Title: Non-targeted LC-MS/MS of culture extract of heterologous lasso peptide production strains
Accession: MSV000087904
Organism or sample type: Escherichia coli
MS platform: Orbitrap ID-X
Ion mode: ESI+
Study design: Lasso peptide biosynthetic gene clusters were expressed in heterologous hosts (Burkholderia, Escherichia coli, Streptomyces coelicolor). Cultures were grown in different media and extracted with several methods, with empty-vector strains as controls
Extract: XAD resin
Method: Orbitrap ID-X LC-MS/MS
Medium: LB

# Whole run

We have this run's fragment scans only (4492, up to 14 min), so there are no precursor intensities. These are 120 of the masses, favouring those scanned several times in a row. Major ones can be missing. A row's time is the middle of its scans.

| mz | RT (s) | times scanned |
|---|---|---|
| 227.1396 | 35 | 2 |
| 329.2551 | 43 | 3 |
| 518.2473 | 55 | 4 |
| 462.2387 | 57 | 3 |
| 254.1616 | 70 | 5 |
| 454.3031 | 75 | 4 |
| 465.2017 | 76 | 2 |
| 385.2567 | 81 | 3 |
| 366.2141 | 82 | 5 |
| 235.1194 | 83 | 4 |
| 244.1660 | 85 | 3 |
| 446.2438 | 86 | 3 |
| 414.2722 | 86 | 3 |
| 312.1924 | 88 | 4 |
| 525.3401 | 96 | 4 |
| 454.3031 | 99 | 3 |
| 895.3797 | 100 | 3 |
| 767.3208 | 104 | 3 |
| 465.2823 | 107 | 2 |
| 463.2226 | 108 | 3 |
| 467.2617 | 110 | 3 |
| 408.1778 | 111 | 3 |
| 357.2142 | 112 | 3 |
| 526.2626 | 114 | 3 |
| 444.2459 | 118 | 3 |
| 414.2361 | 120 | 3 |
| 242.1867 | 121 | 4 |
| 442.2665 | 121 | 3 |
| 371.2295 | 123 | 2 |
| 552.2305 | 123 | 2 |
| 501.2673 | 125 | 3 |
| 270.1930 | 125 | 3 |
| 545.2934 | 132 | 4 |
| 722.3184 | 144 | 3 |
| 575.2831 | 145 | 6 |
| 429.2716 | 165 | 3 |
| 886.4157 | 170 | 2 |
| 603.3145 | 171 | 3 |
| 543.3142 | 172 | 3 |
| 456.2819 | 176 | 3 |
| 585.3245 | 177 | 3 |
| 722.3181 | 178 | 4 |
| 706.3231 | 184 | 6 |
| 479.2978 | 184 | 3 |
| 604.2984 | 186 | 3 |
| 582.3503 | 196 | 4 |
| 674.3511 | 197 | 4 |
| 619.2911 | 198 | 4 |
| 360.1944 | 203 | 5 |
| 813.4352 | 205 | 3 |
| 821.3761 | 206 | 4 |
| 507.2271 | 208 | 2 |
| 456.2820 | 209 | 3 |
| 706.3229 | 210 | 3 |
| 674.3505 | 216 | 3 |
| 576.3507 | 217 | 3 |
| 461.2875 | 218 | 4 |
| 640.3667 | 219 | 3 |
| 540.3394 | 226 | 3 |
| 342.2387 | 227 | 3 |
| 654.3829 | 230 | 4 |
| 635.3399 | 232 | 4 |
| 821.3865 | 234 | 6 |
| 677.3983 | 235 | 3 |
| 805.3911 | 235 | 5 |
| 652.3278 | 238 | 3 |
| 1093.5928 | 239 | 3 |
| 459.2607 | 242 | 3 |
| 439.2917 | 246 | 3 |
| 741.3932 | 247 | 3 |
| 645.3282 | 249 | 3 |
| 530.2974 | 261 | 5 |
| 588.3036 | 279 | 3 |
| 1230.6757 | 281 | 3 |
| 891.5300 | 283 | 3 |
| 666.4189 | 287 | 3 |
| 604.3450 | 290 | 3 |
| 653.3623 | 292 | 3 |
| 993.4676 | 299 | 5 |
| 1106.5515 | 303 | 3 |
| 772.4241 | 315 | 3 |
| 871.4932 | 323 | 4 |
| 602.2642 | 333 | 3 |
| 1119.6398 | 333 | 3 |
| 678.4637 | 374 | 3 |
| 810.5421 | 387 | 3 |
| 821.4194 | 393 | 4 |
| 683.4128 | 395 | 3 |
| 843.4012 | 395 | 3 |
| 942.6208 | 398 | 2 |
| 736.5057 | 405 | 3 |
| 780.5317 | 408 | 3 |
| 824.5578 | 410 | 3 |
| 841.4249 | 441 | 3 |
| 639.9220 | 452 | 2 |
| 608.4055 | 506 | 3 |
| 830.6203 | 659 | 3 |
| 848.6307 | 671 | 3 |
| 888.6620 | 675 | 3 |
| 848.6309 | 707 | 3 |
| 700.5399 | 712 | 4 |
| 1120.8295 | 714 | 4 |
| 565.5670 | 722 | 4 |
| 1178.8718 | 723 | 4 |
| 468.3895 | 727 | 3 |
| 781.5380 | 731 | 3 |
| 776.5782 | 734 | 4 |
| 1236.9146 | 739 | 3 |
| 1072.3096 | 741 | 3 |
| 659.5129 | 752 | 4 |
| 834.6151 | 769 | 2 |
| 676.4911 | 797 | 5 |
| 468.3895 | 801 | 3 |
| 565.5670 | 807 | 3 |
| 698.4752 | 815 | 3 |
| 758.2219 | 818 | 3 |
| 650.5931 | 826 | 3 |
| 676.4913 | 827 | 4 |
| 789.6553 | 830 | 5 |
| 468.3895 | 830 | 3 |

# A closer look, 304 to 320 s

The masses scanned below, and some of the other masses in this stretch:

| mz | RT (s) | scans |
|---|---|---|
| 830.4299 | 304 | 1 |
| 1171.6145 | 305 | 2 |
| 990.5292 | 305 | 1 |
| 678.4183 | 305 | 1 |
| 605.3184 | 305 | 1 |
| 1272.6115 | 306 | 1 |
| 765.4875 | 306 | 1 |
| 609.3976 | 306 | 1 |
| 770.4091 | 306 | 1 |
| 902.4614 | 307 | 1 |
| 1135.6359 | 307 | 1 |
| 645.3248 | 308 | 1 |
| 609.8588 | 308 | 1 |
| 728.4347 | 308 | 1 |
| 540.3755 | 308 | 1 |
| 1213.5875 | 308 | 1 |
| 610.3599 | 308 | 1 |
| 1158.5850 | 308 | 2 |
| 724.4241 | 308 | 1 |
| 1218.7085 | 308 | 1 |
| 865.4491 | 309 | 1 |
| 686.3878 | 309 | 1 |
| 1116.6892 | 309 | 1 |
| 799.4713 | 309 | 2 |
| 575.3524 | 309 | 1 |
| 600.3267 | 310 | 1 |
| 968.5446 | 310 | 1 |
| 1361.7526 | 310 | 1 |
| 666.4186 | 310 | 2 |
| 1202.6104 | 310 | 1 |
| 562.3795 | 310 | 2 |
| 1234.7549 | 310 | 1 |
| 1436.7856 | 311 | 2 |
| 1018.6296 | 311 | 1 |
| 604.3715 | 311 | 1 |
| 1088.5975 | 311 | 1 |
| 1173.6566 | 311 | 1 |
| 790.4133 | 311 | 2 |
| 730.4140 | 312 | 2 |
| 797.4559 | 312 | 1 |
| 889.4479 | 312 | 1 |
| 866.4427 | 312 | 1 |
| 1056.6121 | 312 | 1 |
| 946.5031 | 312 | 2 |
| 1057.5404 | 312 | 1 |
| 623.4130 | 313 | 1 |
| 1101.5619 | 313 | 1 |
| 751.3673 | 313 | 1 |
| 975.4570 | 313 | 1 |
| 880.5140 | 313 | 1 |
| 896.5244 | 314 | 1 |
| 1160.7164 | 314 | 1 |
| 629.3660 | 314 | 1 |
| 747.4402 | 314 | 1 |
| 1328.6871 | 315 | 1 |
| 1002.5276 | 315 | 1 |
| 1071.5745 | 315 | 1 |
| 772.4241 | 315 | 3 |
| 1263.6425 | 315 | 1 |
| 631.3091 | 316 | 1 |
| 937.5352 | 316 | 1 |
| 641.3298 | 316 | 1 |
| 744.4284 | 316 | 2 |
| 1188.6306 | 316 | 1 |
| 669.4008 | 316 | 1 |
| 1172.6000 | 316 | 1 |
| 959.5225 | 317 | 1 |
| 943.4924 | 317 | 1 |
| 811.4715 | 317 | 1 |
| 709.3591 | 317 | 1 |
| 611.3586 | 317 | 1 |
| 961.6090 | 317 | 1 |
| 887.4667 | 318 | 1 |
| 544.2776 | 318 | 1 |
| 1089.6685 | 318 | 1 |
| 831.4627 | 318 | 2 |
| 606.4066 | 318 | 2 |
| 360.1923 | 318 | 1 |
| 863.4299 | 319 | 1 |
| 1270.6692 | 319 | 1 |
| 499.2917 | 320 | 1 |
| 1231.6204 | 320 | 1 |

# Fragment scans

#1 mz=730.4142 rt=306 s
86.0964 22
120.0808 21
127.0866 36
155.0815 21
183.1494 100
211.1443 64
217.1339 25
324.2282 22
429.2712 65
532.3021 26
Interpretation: Likely formula C36H55N7O9 ([M+H]+, ion C36H56N7O9+). Likely class: Polypeptides.
Peaks:
- 532.3021 = C28H42N3O7+
- 429.2712 = C20H37N4O6+
- 324.2282 = C17H30N3O3+
- 217.1339 = C13H17N2O+
- 211.1443 = C11H19N2O2+
- 183.1494 = C10H19N2O+
- 155.0815 = C7H11N2O2+
- 127.0866 = C6H11N2O+
- 120.0808 = C8H10N+
- 86.0964 = C5H12N+

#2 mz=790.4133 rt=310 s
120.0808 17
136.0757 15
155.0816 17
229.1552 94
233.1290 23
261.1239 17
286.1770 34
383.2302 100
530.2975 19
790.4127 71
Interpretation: [M+H]+ of C41H55N7O9; probably CCC(C)C(NC(=O)C1CCCN1C(=O)CNC(=O)C1CCCN1C(=O)C(Cc1ccccc1)NC(=O)C1CCCN1C(=O)C(N)Cc1ccc(O)cc1)C(=O)O or a near isomer.
Peaks:
- 790.4127 = C41H56N7O9+ (precursor)
- 530.2975 = C27H40N5O6+
- 261.1239 = C14H17N2O3+
- 233.1290 = C13H17N2O2+
- 229.1552 = C11H21N2O3+
- 155.0816 = C7H11N2O2+
- 136.0757 = C8H10NO+
- 120.0808 = C8H10N+

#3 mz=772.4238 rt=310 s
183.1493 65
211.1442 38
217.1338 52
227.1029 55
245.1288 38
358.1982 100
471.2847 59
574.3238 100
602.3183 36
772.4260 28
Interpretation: Likely formula C38H57N7O10 ([M+H]+, ion C38H58N7O10+). Likely class: Carboxylic acids and derivatives.
Peaks:
- 772.4260 = C38H58N7O10+ (precursor)
- 602.3183 = C30H44N5O8+
- 574.3238 = C29H44N5O7+
- 245.1288 = C14H17N2O2+
- 227.1029 = C10H15N2O4+
- 217.1338 = C13H17N2O+
- 211.1442 = C11H19N2O2+
- 183.1493 = C10H19N2O+

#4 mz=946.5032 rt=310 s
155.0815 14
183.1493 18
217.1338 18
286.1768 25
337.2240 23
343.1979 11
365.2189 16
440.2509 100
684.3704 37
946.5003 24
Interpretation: Likely formula C48H67N9O11 ([M+H]+, ion C48H68N9O11+).
Peaks:
- 946.5003 = C48H68N9O11+ (precursor)
- 337.2240 = C17H29N4O3+
- 217.1338 = C13H17N2O+
- 183.1493 = C10H19N2O+
- 155.0815 = C7H11N2O2+

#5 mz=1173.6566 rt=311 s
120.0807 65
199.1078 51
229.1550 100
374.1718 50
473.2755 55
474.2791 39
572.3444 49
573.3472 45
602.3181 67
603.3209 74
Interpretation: Fragments with one fitting formula: 120.0807 C8H10N+. Commonly read as 120.0807 (phenylalanine immonium), though other structures fit.

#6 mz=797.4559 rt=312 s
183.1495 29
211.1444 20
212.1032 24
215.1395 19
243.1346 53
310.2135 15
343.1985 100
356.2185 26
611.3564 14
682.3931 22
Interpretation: Likely formula C40H60N8O9 ([M+H]+, ion C40H61N8O9+). A better scan would help confirm this.
Peaks:
- 215.1395 = C10H19N2O3+
- 212.1032 = C9H14N3O3+
- 211.1444 = C11H19N2O2+
- 183.1495 = C10H19N2O+

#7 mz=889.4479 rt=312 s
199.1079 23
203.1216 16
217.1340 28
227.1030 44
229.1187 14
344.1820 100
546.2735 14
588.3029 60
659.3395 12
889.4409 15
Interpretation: Best ion formula, uncertain: C45H61N8O11+.
Peaks:
- 889.4409 = C45H61N8O11+ (precursor)
- 659.3395 = C32H47N6O9+
- 588.3029 = C29H42N5O8+
- 217.1340 = C13H17N2O+
- 199.1079 = C9H15N2O3+

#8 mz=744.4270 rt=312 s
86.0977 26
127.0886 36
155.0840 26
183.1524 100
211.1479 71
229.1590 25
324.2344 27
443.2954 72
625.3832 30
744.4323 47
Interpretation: No confident match or formula.

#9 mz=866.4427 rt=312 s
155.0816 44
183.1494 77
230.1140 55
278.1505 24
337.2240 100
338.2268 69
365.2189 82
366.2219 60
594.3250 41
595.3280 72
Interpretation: Fragments with one fitting formula: 155.0816 C7H11N2O2+.

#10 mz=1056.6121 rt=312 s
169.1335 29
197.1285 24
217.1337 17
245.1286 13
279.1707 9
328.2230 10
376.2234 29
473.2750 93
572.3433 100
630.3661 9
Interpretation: Fragments with one fitting formula: 169.1335 C9H17N2O+.

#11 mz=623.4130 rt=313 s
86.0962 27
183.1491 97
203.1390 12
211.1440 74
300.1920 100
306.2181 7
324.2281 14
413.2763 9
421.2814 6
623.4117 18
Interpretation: Likely formula C31H54N6O7 ([M+H]+, ion C31H55N6O7+).
Peaks:
- 623.4117 = C31H55N6O7+ (precursor)
- 421.2814 = C22H37N4O4+
- 413.2763 = C20H37N4O5+
- 324.2281 = C17H30N3O3+
- 306.2181 = C17H28N3O2+
- 300.1920 = C14H26N3O4+
- 211.1440 = C11H19N2O2+
- 203.1390 = C9H19N2O3+
- 183.1491 = C10H19N2O+
- 86.0962 = C5H12N+

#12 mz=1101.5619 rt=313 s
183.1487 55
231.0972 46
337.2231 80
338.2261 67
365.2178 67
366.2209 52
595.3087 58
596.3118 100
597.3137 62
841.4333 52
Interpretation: Best ion formula, uncertain: C55H77N10O14+.
Peaks:
- 338.2261 = C10H28N9O4+
- 231.0972 = C9H15N2O5+
- 183.1487 = C10H19N2O+

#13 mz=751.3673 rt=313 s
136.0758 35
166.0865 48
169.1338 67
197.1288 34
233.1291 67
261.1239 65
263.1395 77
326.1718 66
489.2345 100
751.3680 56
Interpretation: Tentatively CC(C)C(NC(=O)C1CCCN1C(=O)C(N)Cc1ccc(O)cc1)C(=O)NC(CCC(=O)O)C(=O)N1CCCC1C(=O)NC(Cc1ccccc1)C(=O)O or a related isomer (C38H50N6O10, [M+H]+).
Peaks:
- 751.3680 = C38H51N6O10+ (precursor)
- 489.2345 = C24H33N4O7+
- 326.1718 = C15H24N3O5+
- 263.1395 = C14H19N2O3+
- 261.1239 = C14H17N2O3+
- 233.1291 = C13H17N2O2+
- 197.1288 = C10H17N2O2+
- 169.1338 = C9H17N2O+
- 166.0865 = C9H12NO2+
- 136.0758 = C8H10NO+
Chance of each structure for C38H50N6O10 [M+H]+:
- CC(C)C(NC(=O)C1CCCN1C(=O)C(N)Cc1ccc(O)cc1)C(=O)NC(CCC(=O)O)C(=O)N1CCCC1C(=O)NC(Cc1ccccc1)C(=O)O (46%)
- other (54%)

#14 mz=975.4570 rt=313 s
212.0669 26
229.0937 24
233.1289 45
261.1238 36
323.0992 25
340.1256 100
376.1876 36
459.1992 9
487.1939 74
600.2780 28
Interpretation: Best ion formula, uncertain: C47H63N10O13+.
Peaks:
- 261.1238 = C14H17N2O3+
- 233.1289 = C13H17N2O2+

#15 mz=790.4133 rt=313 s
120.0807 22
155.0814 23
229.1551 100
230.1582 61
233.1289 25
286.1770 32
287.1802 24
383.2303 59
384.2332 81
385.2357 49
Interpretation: Tentatively CCC(C)C(NC(=O)C1CCCN1C(=O)CNC(=O)C1CCCN1C(=O)C(Cc1ccccc1)NC(=O)C1CCCN1C(=O)C(N)Cc1ccc(O)cc1)C(=O)O or a related isomer (C41H55N7O9, [M+H]+).
Peaks:
- 287.1802 = C22H23+
- 233.1289 = C13H17N2O2+
- 229.1551 = C11H21N2O3+
- 155.0814 = C7H11N2O2+
- 120.0807 = C8H10N+
Chance of each structure for C41H55N7O9 [M+H]+:
- CCC(C)C(NC(=O)C1CCCN1C(=O)CNC(=O)C1CCCN1C(=O)C(Cc1ccccc1)NC(=O)C1CCCN1C(=O)C(N)Cc1ccc(O)cc1)C(=O)O (36%)
- other (64%)

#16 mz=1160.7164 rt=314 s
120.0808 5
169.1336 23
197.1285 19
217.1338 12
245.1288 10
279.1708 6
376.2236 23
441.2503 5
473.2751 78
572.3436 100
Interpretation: Fragments with one fitting formula: 169.1336 C9H17N2O+, 120.0808 C8H10N+.

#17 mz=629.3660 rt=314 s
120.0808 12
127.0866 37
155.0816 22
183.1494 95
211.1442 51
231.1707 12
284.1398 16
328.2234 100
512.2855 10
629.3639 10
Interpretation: Tentatively CCC(C)C(NC(=O)C1CCCN1C(=O)C(Cc1ccccc1)NC(=O)C1CCCN1C(=O)CN)C(=O)NC(C(=O)O)C(C)C or a related isomer (C32H48N6O7, [M+H]+). Likely class: Polypeptides.
Peaks:
- 629.3639 = C32H49N6O7+ (precursor)
- 512.2855 = C27H38N5O5+
- 328.2234 = C16H30N3O4+
- 284.1398 = C16H18N3O2+
- 231.1707 = C11H23N2O3+
- 211.1442 = C11H19N2O2+
- 183.1494 = C10H19N2O+
- 155.0816 = C7H11N2O2+
- 127.0866 = C6H11N2O+
- 120.0808 = C8H10N+
Chance of each structure for C32H48N6O7 [M+H]+:
- CCC(C)C(NC(=O)C1CCCN1C(=O)C(Cc1ccccc1)NC(=O)C1CCCN1C(=O)CN)C(=O)NC(C(=O)O)C(C)C (42%)
- CC(C)CC(NC(=O)C1CCCN1C(=O)C(Cc1ccccc1)NC(=O)C1CCCN1C(=O)CN)C(=O)NC(C(=O)O)C(C)C (in silico) (7%)
- other (51%)

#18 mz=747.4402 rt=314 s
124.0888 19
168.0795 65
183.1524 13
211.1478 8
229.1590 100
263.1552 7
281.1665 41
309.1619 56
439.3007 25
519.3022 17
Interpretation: Best ion formula, uncertain: C36H59N8O9+. This ion alone may not settle the call.
Peaks:
- 439.3007 = C20H43N2O8+
- 309.1619 = C8H21N8O5+
- 263.1552 = C18H19N2+
- 229.1590 = C16H21O+
- 211.1478 = C16H19+

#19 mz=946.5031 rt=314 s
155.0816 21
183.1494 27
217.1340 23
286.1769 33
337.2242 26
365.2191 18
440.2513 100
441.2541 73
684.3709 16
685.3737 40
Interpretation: Likely formula C48H67N9O11 ([M+H]+, ion C48H68N9O11+).
Peaks:
- 337.2242 = C17H29N4O3+
- 217.1340 = C13H17N2O+
- 183.1494 = C10H19N2O+
- 155.0816 = C7H11N2O2+

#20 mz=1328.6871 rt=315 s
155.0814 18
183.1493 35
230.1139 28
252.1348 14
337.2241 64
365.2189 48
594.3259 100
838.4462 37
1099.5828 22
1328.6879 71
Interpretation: Fragments with one fitting formula: 155.0814 C7H11N2O2+.

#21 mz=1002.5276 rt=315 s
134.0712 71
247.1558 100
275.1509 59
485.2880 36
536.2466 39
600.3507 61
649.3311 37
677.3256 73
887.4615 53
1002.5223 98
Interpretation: Fragments with one fitting formula: 134.0712 C7H8N3+.

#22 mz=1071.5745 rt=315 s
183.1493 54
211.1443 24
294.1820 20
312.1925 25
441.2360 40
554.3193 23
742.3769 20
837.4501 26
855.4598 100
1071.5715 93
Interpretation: Not annotated.

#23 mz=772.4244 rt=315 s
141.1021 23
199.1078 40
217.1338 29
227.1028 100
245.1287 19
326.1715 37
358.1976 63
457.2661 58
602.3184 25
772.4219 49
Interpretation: Best ion formula, uncertain: C38H58N7O10+.
Peaks:
- 772.4219 = C38H58N7O10+ (precursor)
- 602.3184 = C30H44N5O8+
- 457.2661 = C21H37N4O7+
- 245.1287 = C14H17N2O2+
- 227.1028 = C10H15N2O4+
- 217.1338 = C13H17N2O+
- 199.1078 = C9H15N2O3+
- 141.1021 = C7H13N2O+

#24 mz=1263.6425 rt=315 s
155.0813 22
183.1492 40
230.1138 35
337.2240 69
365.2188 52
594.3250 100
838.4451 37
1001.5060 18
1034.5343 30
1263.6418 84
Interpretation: Fragments with one fitting formula: 155.0813 C7H11N2O2+.

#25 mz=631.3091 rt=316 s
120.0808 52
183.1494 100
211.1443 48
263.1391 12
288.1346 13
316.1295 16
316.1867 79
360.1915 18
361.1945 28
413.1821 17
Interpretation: Likely formula C30H42N6O9 ([M+H]+, ion C30H43N6O9+). Likely class: Polypeptides.
Peaks:
- 360.1915 = C19H26N3O4+
- 316.1867 = C14H26N3O5+
- 316.1295 = C16H18N3O4+
- 288.1346 = C15H18N3O3+
- 263.1391 = C14H19N2O3+
- 211.1443 = C11H19N2O2+
- 183.1494 = C10H19N2O+
- 120.0808 = C8H10N+

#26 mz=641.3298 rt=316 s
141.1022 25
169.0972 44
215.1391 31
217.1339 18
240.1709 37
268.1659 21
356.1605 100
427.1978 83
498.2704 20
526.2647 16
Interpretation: Likely formula C32H44N6O8 ([M+H]+, ion C32H45N6O8+).
Peaks:
- 526.2647 = C27H36N5O6+
- 498.2704 = C26H36N5O5+
- 427.1978 = C22H27N4O5+
- 356.1605 = C19H22N3O4+
- 268.1659 = C13H22N3O3+
- 240.1709 = C12H22N3O2+
- 217.1339 = C13H17N2O+
- 215.1391 = C10H19N2O3+
- 169.0972 = C8H13N2O2+
- 141.1022 = C7H13N2O+

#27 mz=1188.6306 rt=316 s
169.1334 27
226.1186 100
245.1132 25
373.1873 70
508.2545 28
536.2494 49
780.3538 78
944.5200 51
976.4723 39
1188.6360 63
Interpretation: Fragments with one fitting formula: 169.1334 C9H17N2O+.

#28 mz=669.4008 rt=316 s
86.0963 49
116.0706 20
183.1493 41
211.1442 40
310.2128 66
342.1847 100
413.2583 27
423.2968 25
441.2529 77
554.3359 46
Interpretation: Likely formula C32H56N6O7S ([M+H]+, ion C32H57N6O7S+).
Peaks:
- 441.2529 = C21H37N4O4S+
- 423.2968 = C22H39N4O4+
- 310.2128 = C16H28N3O3+
- 211.1442 = C11H19N2O2+
- 183.1493 = C10H19N2O+
- 116.0706 = C5H10NO2+
- 86.0963 = C5H12N+
Chance of each structure for C32H56N6O7S [M+H]+:
- CCC(C)C(NC(=O)C(CCSC)NC(=O)C(CC(C)C)NC(=O)C(NC(=O)C1CCCN1)C(C)C)C(=O)N1CCCC1C(=O)O (in silico) (8%)
- CSCCC(NC(=O)C(NC(=O)C(CC(C)C)NC(=O)C1CCCN1C(=O)C(N)CC(C)C)C(C)C)C(=O)N1CCCC1C(=O)O (in silico) (4%)
- CCC(C)C(NC(=O)C1CCCN1C(=O)C(N)CC(C)C)C(=O)NC(C(=O)NC(CCSC)C(=O)N1CCCC1C(=O)O)C(C)C (in silico) (4%)
- other (84%)

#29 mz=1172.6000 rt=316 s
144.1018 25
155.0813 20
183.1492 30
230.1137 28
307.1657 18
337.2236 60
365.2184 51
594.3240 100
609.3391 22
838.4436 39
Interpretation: Fragments with one fitting formula: 155.0813 C7H11N2O2+, 144.1018 C7H14NO2+.

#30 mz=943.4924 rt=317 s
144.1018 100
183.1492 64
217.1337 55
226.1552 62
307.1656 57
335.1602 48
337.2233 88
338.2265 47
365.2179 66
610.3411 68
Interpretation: Best ion formula, uncertain: C49H67N8O11+. This ion alone may not settle the call.
Peaks:
- 226.1552 = C11H20N3O2+
- 217.1337 = C13H17N2O+
- 183.1492 = C10H19N2O+
- 144.1018 = C7H14NO2+

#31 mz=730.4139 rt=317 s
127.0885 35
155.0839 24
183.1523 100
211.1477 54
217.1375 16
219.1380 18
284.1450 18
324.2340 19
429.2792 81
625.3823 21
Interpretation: Likely formula C36H55N7O9 ([M+H]+, ion C36H56N7O9+). Likely class: Polypeptides.
Peaks:
- 625.3823 = C31H53N4O9+
- 324.2340 = C11H30N7O4+
- 284.1450 = C9H22N3O7+
- 219.1380 = C14H19O2+
- 211.1477 = C16H19+

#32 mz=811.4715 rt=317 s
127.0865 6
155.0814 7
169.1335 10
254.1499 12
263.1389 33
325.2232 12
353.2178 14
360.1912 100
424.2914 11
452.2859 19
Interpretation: Best ion formula, uncertain: C41H63N8O9+.
Peaks:
- 360.1912 = C19H26N3O4+
- 263.1389 = C14H19N2O3+
- 254.1499 = C12H20N3O3+
- 169.1335 = C9H17N2O+
- 155.0814 = C7H11N2O2+
- 127.0865 = C6H11N2O+

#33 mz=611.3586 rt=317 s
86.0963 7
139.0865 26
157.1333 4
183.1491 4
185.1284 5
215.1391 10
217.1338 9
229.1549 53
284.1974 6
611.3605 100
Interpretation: Fragments with one fitting formula: 157.1333 C8H17N2O+, 139.0865 C7H11N2O+, 86.0963 C5H12N+.

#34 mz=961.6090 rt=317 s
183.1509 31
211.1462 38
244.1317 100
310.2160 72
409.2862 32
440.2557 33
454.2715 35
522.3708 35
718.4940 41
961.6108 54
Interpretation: Best ion formula, uncertain: C47H81N10O11+.
Peaks:
- 961.6108 = C47H81N10O11+ (precursor)
- 718.4940 = C35H68N5O10+
- 409.2862 = C26H37N2O2+
- 310.2160 = C21H28NO+
- 244.1317 = C13H16N4O+•

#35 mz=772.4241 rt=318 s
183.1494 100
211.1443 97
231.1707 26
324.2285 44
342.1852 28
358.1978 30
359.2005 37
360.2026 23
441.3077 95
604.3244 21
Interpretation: Likely formula C38H57N7O10 ([M+H]+, ion C38H58N7O10+). A better scan would help confirm this.
Peaks:
- 441.3077 = C22H41N4O5+
- 359.2005 = C25H27O2+
- 342.1852 = C24H24NO+
- 324.2285 = C17H30N3O3+
- 231.1707 = C11H23N2O3+
- 211.1443 = C11H19N2O2+
- 183.1494 = C10H19N2O+

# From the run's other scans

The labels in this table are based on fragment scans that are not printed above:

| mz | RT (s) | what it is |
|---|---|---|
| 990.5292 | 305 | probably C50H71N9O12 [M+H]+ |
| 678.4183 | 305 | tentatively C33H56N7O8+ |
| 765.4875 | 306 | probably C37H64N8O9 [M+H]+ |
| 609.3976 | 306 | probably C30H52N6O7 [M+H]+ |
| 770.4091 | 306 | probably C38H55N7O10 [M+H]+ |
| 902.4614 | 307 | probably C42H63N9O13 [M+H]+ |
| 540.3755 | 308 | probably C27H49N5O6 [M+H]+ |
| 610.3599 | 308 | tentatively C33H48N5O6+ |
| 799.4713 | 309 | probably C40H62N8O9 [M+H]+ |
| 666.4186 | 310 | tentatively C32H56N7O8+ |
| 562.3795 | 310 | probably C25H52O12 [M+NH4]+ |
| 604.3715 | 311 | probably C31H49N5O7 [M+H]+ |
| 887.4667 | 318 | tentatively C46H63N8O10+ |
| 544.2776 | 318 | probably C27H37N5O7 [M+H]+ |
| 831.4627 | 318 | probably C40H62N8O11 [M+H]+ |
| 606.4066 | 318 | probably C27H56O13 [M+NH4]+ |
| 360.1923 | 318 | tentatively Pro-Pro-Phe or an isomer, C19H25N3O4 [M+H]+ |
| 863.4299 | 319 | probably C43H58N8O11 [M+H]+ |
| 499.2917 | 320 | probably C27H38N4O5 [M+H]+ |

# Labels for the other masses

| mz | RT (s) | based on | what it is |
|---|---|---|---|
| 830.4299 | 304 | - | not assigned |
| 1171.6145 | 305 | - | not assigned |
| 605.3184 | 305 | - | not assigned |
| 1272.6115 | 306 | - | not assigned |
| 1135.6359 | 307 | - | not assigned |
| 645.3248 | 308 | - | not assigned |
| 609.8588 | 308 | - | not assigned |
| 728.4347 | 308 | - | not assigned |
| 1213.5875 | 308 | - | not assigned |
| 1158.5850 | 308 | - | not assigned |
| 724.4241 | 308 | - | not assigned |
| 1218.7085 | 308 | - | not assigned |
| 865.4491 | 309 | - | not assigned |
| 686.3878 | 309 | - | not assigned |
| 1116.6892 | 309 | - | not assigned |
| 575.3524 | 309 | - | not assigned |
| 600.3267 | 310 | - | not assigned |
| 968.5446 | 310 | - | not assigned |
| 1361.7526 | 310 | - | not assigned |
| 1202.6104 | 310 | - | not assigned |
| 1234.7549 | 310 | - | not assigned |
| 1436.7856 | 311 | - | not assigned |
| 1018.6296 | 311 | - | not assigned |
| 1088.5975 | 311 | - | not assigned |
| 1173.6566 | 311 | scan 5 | not assigned |
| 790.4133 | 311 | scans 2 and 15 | likely CCC(C)C(NC(=O)C1CCCN1C(=O)CNC(=O)C1CCCN1C(=O)C(Cc1ccccc1)NC(=O)C1CCCN1C(=O)C(N)Cc1ccc(O)cc1)C(=O)O or an isomer, C41H55N7O9 [M+H]+ |
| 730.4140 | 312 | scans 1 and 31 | probably C36H55N7O9 [M+H]+ |
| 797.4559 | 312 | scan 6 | probably C40H60N8O9 [M+H]+ |
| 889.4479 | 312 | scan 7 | tentatively C45H61N8O11+ |
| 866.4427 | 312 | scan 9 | not assigned |
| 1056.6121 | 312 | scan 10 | not assigned |
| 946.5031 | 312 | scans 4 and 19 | probably C48H67N9O11 [M+H]+ |
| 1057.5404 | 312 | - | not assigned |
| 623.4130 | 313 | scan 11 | probably C31H54N6O7 [M+H]+ |
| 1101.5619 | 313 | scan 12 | tentatively C55H77N10O14+ |
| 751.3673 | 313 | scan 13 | tentatively CC(C)C(NC(=O)C1CCCN1C(=O)C(N)Cc1ccc(O)cc1)C(=O)NC(CCC(=O)O)C(=O)N1CCCC1C(=O)NC(Cc1ccccc1)C(=O)O or an isomer, C38H50N6O10 [M+H]+ |
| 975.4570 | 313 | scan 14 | tentatively C47H63N10O13+ |
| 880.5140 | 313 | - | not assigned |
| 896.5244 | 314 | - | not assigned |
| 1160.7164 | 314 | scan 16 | not assigned |
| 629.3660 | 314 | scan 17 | tentatively CCC(C)C(NC(=O)C1CCCN1C(=O)C(Cc1ccccc1)NC(=O)C1CCCN1C(=O)CN)C(=O)NC(C(=O)O)C(C)C or an isomer, C32H48N6O7 [M+H]+ |
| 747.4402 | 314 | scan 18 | tentatively C36H59N8O9+ |
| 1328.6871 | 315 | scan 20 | not assigned |
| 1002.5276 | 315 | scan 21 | not assigned |
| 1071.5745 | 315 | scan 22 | not assigned |
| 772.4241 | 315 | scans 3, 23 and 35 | probably C38H57N7O10 [M+H]+ |
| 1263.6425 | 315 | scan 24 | not assigned |
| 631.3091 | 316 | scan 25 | probably C30H42N6O9 [M+H]+ |
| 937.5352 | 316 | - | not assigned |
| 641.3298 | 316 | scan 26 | probably C32H44N6O8 [M+H]+ |
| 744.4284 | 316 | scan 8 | not assigned |
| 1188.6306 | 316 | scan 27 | not assigned |
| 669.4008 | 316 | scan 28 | probably C32H56N6O7S [M+H]+ |
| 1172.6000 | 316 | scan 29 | not assigned |
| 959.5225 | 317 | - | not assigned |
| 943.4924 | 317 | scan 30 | tentatively C49H67N8O11+ |
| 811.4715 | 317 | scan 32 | tentatively C41H63N8O9+ |
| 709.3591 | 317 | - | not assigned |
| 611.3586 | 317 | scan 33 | not assigned |
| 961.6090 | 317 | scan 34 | tentatively C47H81N10O11+ |
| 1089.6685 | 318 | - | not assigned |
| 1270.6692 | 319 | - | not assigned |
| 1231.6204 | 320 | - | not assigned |